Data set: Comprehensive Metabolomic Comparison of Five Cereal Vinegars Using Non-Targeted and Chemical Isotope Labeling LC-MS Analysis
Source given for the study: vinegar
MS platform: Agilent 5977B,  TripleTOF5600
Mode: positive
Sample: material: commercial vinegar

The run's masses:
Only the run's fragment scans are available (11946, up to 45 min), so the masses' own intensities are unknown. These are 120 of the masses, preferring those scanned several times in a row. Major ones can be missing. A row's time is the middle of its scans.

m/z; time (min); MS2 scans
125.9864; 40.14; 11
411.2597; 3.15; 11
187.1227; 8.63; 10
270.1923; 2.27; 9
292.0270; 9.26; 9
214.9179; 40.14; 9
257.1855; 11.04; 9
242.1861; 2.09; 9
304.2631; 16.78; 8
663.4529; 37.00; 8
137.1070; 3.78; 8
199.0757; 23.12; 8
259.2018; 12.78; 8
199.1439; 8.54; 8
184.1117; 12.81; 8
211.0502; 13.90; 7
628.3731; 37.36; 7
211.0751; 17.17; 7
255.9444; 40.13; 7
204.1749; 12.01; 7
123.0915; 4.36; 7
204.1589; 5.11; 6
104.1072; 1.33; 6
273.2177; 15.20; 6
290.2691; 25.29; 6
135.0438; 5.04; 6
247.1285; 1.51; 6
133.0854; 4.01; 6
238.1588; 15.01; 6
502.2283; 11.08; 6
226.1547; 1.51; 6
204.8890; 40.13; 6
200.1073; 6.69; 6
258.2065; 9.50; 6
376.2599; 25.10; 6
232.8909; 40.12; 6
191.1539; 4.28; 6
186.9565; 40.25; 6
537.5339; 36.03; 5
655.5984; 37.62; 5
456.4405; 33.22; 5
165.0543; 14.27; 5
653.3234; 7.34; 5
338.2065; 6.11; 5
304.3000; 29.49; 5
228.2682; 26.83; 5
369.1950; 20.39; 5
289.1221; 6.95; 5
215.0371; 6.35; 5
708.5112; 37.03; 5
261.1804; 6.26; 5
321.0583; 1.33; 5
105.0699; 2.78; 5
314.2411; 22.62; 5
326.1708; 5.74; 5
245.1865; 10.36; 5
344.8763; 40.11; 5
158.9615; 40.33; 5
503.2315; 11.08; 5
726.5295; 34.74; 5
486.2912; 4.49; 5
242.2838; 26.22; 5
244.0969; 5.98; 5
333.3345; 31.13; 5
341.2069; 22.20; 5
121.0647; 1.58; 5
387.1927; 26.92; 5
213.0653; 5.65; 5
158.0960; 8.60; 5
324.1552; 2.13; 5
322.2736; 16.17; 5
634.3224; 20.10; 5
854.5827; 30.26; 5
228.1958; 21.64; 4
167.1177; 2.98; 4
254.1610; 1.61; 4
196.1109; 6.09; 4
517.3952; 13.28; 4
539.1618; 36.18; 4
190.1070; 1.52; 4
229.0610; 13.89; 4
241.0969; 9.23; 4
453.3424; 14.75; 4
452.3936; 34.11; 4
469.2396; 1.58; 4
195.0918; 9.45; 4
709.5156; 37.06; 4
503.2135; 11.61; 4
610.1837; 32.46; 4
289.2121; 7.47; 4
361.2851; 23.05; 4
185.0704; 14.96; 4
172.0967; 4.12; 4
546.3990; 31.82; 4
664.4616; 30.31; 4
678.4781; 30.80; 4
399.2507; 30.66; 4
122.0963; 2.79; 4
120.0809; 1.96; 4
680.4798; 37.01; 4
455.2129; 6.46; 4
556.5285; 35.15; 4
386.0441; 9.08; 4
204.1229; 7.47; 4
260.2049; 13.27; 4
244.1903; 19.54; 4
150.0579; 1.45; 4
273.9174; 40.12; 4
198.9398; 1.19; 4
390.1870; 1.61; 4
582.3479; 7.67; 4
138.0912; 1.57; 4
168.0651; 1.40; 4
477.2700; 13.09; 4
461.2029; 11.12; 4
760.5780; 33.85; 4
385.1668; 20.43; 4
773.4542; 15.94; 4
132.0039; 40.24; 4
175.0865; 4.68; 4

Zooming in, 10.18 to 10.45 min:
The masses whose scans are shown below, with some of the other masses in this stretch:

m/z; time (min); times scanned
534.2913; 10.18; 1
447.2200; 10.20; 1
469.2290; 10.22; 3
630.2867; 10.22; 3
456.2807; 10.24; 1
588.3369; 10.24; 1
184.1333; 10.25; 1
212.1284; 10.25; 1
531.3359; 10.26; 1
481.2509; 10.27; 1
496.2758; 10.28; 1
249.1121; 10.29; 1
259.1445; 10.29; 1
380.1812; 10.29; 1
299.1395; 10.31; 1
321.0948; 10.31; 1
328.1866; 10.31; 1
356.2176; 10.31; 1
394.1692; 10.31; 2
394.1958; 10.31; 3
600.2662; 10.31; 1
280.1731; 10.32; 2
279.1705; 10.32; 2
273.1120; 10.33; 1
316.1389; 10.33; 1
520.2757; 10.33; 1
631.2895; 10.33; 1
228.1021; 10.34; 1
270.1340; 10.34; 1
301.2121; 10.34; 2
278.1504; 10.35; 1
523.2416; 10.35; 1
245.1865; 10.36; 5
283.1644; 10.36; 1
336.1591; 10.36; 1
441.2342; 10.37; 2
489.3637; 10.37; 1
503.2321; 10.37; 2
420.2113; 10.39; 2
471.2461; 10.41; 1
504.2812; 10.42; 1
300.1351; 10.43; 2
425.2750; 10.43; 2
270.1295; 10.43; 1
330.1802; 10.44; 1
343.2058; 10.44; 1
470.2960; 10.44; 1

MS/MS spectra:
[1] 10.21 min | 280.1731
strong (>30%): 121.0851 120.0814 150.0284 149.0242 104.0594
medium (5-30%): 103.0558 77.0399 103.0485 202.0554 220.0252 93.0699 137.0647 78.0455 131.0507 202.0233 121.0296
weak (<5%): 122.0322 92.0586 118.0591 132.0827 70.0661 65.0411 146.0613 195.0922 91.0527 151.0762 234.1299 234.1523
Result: Ion C15H23N2O3+, likely [M+H]+ of C15H22N2O3; structure open. Likely class: Carboxylic acids and derivatives. What was isolated is the M+1 isotope of that ion.

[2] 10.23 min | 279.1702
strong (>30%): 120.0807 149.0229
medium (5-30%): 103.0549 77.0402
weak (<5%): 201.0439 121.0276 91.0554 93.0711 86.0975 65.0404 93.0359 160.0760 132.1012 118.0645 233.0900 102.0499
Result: Ion C15H23N2O3+, likely [M+H]+ of C15H22N2O3; structure open. Likely class: Carboxylic acids and derivatives.
Structure candidates for C15H22N2O3 [M+H]+, most likely first:
- H-Leu-Phe-OH, CC(C)CC(N)C(=O)NC(Cc1ccccc1)C(=O)O 5%
- H-Phe-Leu-OH, CC(C)CC(NC(=O)C(N)Cc1ccccc1)C(=O)O 5%
- other 90%
Assigned peaks:
- 91.0554 C7H7+
- 93.0711 C7H9+
- 103.0549 C8H7+
- 120.0807 C8H10N+
- 121.0276 C7H5O2+
- 149.0229 C8H5O3+

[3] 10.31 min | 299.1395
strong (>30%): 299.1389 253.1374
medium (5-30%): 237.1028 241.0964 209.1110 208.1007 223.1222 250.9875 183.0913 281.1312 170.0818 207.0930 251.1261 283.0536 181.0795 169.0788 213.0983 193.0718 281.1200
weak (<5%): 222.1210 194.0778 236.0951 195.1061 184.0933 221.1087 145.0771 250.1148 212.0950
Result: Ion formula probably C17H19N2O3+.

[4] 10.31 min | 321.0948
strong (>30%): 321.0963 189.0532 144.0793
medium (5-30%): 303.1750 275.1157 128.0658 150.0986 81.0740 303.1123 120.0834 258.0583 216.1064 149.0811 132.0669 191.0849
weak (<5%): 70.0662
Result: Losses from the precursor: C5H8O4 to 189.0532. Fragments with one fitting formula: 70.0662 C4H8N+.

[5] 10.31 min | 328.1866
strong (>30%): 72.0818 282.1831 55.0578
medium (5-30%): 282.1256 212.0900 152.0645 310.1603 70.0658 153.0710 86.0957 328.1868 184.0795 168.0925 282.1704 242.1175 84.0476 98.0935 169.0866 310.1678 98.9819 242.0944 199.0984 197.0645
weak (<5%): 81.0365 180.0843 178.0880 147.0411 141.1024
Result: Ion formula probably C15H26N3O5+. This spectrum alone may not be enough to confirm it.
Assigned peaks:
- 70.0658 C4H8N+
- 72.0818 C4H10N+
- 86.0957 C5H12N+
- 141.1024 C7H13N2O+
- 147.0411 C4H7N2O4+
- 153.0710 C12H9+
- 169.0866 C9H13O3+
- 199.0984 C10H15O4+
- 282.1831 C14H24N3O3+ loss of CH2O2
- 328.1868 precursor

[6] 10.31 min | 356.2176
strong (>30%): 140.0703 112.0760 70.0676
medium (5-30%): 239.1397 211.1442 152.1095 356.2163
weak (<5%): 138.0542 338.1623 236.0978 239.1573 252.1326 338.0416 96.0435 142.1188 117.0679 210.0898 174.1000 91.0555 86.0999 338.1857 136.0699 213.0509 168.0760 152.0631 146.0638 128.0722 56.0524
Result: Ion C17H30N3O5+, likely [M+H]+ of C17H29N3O5; structure open.
Structure candidates for C17H29N3O5 [M+H]+, most likely first:
- CC(=O)N1CCCC1C(=O)NC(C(=O)NC(C(=O)O)C(C)C)C(C)C (in silico) 15%
- other 85%
Assigned peaks:
- 112.0760 C6H10NO+
- 138.0542 C7H8NO2+
- 140.0703 C7H10NO2+
- 211.1442 C11H19N2O2+
- 239.1397 C12H19N2O3+
- 356.2163 precursor

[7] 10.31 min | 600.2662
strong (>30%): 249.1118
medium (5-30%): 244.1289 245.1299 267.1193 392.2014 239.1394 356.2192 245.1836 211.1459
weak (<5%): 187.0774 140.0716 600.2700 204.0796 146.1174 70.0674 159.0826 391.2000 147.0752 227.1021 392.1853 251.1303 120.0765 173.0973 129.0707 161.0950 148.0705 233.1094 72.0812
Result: Likely Lyoniresinol 9'-glucoside, COc1cc(C2c3c(cc(OC)c(O)c3OC)CC(CO)C2COC2OC(CO)C(O)C(O)C2O)cc(OC)c1O or a close isomer (C28H38O13, [M+NH4]+).
Assigned peaks:
- 249.1118 C14H17O4+
- 267.1193 C21H15+
- 600.2700 precursor

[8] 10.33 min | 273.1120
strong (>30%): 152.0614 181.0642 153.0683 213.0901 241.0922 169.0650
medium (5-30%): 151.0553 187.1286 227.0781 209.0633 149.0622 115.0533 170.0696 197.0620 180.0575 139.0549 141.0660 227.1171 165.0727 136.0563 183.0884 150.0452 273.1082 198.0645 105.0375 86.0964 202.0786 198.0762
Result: Fragments with one fitting formula: 141.0660 C6H9N2O2+, 86.0964 C5H12N+.

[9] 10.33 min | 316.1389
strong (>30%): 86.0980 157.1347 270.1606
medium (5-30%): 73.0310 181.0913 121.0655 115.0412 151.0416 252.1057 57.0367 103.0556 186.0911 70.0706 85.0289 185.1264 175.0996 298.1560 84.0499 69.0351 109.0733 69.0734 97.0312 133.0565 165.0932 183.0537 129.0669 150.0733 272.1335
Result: Fragments with one fitting formula: 157.1347 C8H17N2O+, 121.0655 C8H9O+, 103.0556 C8H7+, 85.0289 C4H5O2+.

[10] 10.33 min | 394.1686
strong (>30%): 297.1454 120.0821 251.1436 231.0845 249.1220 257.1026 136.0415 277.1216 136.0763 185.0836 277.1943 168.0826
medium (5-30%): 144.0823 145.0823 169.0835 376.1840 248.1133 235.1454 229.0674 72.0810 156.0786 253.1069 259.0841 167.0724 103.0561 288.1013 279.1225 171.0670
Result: Losses from the precursor: C6H10O4 to 248.1133. Fragments with one fitting formula: 144.0823 C10H10N+, 120.0821 C8H10N+, 72.0810 C4H10N+.

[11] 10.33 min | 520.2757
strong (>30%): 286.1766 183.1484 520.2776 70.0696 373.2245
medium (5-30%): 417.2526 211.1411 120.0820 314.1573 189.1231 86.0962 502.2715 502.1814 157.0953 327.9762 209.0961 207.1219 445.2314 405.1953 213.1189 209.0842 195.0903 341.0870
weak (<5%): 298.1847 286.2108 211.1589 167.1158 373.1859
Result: Ion formula probably C25H38N5O7+.
Assigned peaks:
- 86.0962 C5H12N+
- 120.0820 C8H10N+
- 189.1231 C8H17N2O3+
- 209.0961 C15H13O+
- 211.1411 C6H19N4O4+
- 213.1189 C5H17N4O5+
- 286.1766 C13H24N3O4+
- 314.1573 C13H22N4O5+•
- 405.1953 C23H25N4O3+
- 417.2526 C22H33N4O4+
- 445.2314 C24H33N2O6+ loss of CH5N3O
- 520.2776 precursor

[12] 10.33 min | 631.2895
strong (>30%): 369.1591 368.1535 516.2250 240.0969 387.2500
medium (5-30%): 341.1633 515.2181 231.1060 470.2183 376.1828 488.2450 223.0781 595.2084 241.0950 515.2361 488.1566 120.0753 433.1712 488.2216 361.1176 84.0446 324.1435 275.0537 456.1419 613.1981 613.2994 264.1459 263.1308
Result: Ion C29H40N7O9+, likely [M+H]+ of C29H39N7O9; structure open. Likely class: Polypeptides. What was isolated is the M+1 isotope of that ion.

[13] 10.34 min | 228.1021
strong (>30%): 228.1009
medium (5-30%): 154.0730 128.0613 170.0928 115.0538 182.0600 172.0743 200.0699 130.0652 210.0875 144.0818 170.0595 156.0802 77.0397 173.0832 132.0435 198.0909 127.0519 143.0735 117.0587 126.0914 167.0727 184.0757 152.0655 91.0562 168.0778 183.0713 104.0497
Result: Ion C14H14NO2+, likely [M+H]+ of C14H13NO2; structure open.
Assigned peaks:
- 77.0397 C6H5+
- 104.0497 C7H6N+
- 115.0538 C9H7+
- 117.0587 C8H7N+•
- 128.0613 C10H8+•
- 130.0652 C9H8N+ loss of C5H6O2
- 143.0735 C10H9N+•
- 144.0818 C10H10N+ loss of C4H4O2
- 156.0802 C11H10N+ loss of C3H4O2
- 167.0727 C12H9N+•
- 170.0595 C11H8NO+ loss of C3H6O
- 173.0832 C11H11NO+•
- 182.0600 C12H8NO+ loss of C2H6O
- 184.0757 C12H10NO+ loss of C2H4O
- 198.0909 C13H12NO+ loss of CH2O
- 200.0699 C12H10NO2+ loss of C2H4
- 228.1009 precursor

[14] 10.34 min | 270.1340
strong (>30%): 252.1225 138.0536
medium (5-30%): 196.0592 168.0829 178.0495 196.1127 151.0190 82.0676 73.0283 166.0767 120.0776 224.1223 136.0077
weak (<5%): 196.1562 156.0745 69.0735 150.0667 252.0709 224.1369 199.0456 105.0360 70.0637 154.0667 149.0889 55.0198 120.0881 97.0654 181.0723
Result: Ion formula probably C13H20NO5+. This scan alone may not settle the call.
Structure candidates for C13H19NO5 [M+H]+, most likely first:
- O=C(O)C(Cc1ccccc1)NCC(O)C(O)CO 19%
- other 81%
Assigned peaks:
- 73.0283 C3H5O2+
- 252.1225 C13H18NO4+ loss of H2O

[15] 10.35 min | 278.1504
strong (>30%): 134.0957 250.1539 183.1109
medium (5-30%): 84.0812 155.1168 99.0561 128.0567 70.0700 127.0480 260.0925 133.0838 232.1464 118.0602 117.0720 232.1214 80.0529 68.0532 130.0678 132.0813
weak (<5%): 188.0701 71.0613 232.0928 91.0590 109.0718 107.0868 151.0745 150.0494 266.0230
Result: Fragments with one fitting formula: 132.0813 C9H10N+, 99.0561 C4H7N2O+, 84.0812 C5H10N+.

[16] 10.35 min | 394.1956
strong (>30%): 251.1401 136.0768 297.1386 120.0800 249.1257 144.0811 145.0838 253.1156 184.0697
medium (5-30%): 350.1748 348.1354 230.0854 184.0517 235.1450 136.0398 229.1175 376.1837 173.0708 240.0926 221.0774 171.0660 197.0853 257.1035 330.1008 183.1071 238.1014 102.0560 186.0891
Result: Tentative formulas, best first: C19H28N3O6+, score 0.30. Fragments with one fitting formula: 144.0811 C10H10N+, 136.0768 C8H10NO+, 102.0560 C4H8NO2+.

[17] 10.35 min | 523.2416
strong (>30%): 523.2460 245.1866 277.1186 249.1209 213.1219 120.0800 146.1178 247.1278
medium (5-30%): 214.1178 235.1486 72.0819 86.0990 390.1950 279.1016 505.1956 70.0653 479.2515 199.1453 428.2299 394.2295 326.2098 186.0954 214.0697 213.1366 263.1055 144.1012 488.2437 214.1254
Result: Losses from the precursor: CO2 to 479.2515. Fragments with one fitting formula: 72.0819 C4H10N+, 70.0653 C4H8N+.

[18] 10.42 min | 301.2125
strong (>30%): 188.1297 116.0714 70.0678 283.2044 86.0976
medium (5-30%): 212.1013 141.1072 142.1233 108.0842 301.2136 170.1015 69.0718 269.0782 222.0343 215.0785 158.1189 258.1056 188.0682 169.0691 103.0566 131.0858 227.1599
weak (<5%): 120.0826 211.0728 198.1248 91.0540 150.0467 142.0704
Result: Ion C15H29N2O4+, likely [M+H]+ of C15H28N2O4; structure open.
Assigned peaks:
- 86.0976 C5H12N+
- 91.0540 C7H7+
- 116.0714 C5H10NO2+
- 131.0858 C10H11+
- 142.1233 C8H16NO+
- 158.1189 C8H16NO2+
- 188.1297 C9H18NO3+
- 301.2136 precursor

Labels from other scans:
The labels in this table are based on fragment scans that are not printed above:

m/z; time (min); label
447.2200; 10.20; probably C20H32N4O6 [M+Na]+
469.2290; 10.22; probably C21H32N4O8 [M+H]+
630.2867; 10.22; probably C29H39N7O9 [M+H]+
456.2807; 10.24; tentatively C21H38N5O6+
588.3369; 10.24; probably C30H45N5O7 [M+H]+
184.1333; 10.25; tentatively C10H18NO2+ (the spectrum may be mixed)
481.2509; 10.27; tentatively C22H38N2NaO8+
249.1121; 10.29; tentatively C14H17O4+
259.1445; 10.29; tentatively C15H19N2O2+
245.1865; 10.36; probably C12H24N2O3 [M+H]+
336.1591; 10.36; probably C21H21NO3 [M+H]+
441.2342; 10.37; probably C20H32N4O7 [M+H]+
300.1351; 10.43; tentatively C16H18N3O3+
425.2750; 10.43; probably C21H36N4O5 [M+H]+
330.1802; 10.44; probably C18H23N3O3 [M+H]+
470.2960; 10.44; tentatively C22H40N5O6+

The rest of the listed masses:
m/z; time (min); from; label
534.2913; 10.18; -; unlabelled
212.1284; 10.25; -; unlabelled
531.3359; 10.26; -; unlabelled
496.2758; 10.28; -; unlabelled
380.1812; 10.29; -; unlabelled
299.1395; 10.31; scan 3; tentatively C17H19N2O3+
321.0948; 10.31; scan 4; unlabelled
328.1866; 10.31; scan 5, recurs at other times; tentatively C15H26N3O5+ (perhaps background, or a peak's tail)
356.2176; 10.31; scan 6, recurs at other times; probably C17H29N3O5 [M+H]+ (perhaps background, or a peak's tail)
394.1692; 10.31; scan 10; unlabelled
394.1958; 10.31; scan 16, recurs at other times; unlabelled (perhaps background, or a peak's tail)
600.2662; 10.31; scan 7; likely Lyoniresinol 9'-glucoside or an isomer, C28H38O13 [M+NH4]+
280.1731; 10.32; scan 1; perhaps an isotope peak of C15H23N2O3+
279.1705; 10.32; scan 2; probably C15H22N2O3 [M+H]+
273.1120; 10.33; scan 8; unlabelled
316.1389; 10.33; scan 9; unlabelled
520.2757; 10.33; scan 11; tentatively C25H38N5O7+
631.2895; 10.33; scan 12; perhaps an isotope peak of C29H40N7O9+
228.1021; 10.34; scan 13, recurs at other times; probably C14H13NO2 [M+H]+ (perhaps background, or a peak's tail)
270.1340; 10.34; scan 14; tentatively C13H20NO5+
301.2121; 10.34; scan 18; probably C15H28N2O4 [M+H]+
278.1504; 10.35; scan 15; unlabelled
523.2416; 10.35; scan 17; unlabelled
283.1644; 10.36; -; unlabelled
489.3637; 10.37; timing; probably [2M+H]+ of the molecule that gives 245.1865 (C12H24N2O3)
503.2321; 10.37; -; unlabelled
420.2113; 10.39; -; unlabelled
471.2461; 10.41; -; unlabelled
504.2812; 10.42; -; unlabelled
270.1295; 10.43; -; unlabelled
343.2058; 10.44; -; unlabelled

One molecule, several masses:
- At 10.36 min, 2 masses probably come from one molecule, C12H24N2O3: 245.1865 [M+H]+ and 489.3637 [2M+H]+.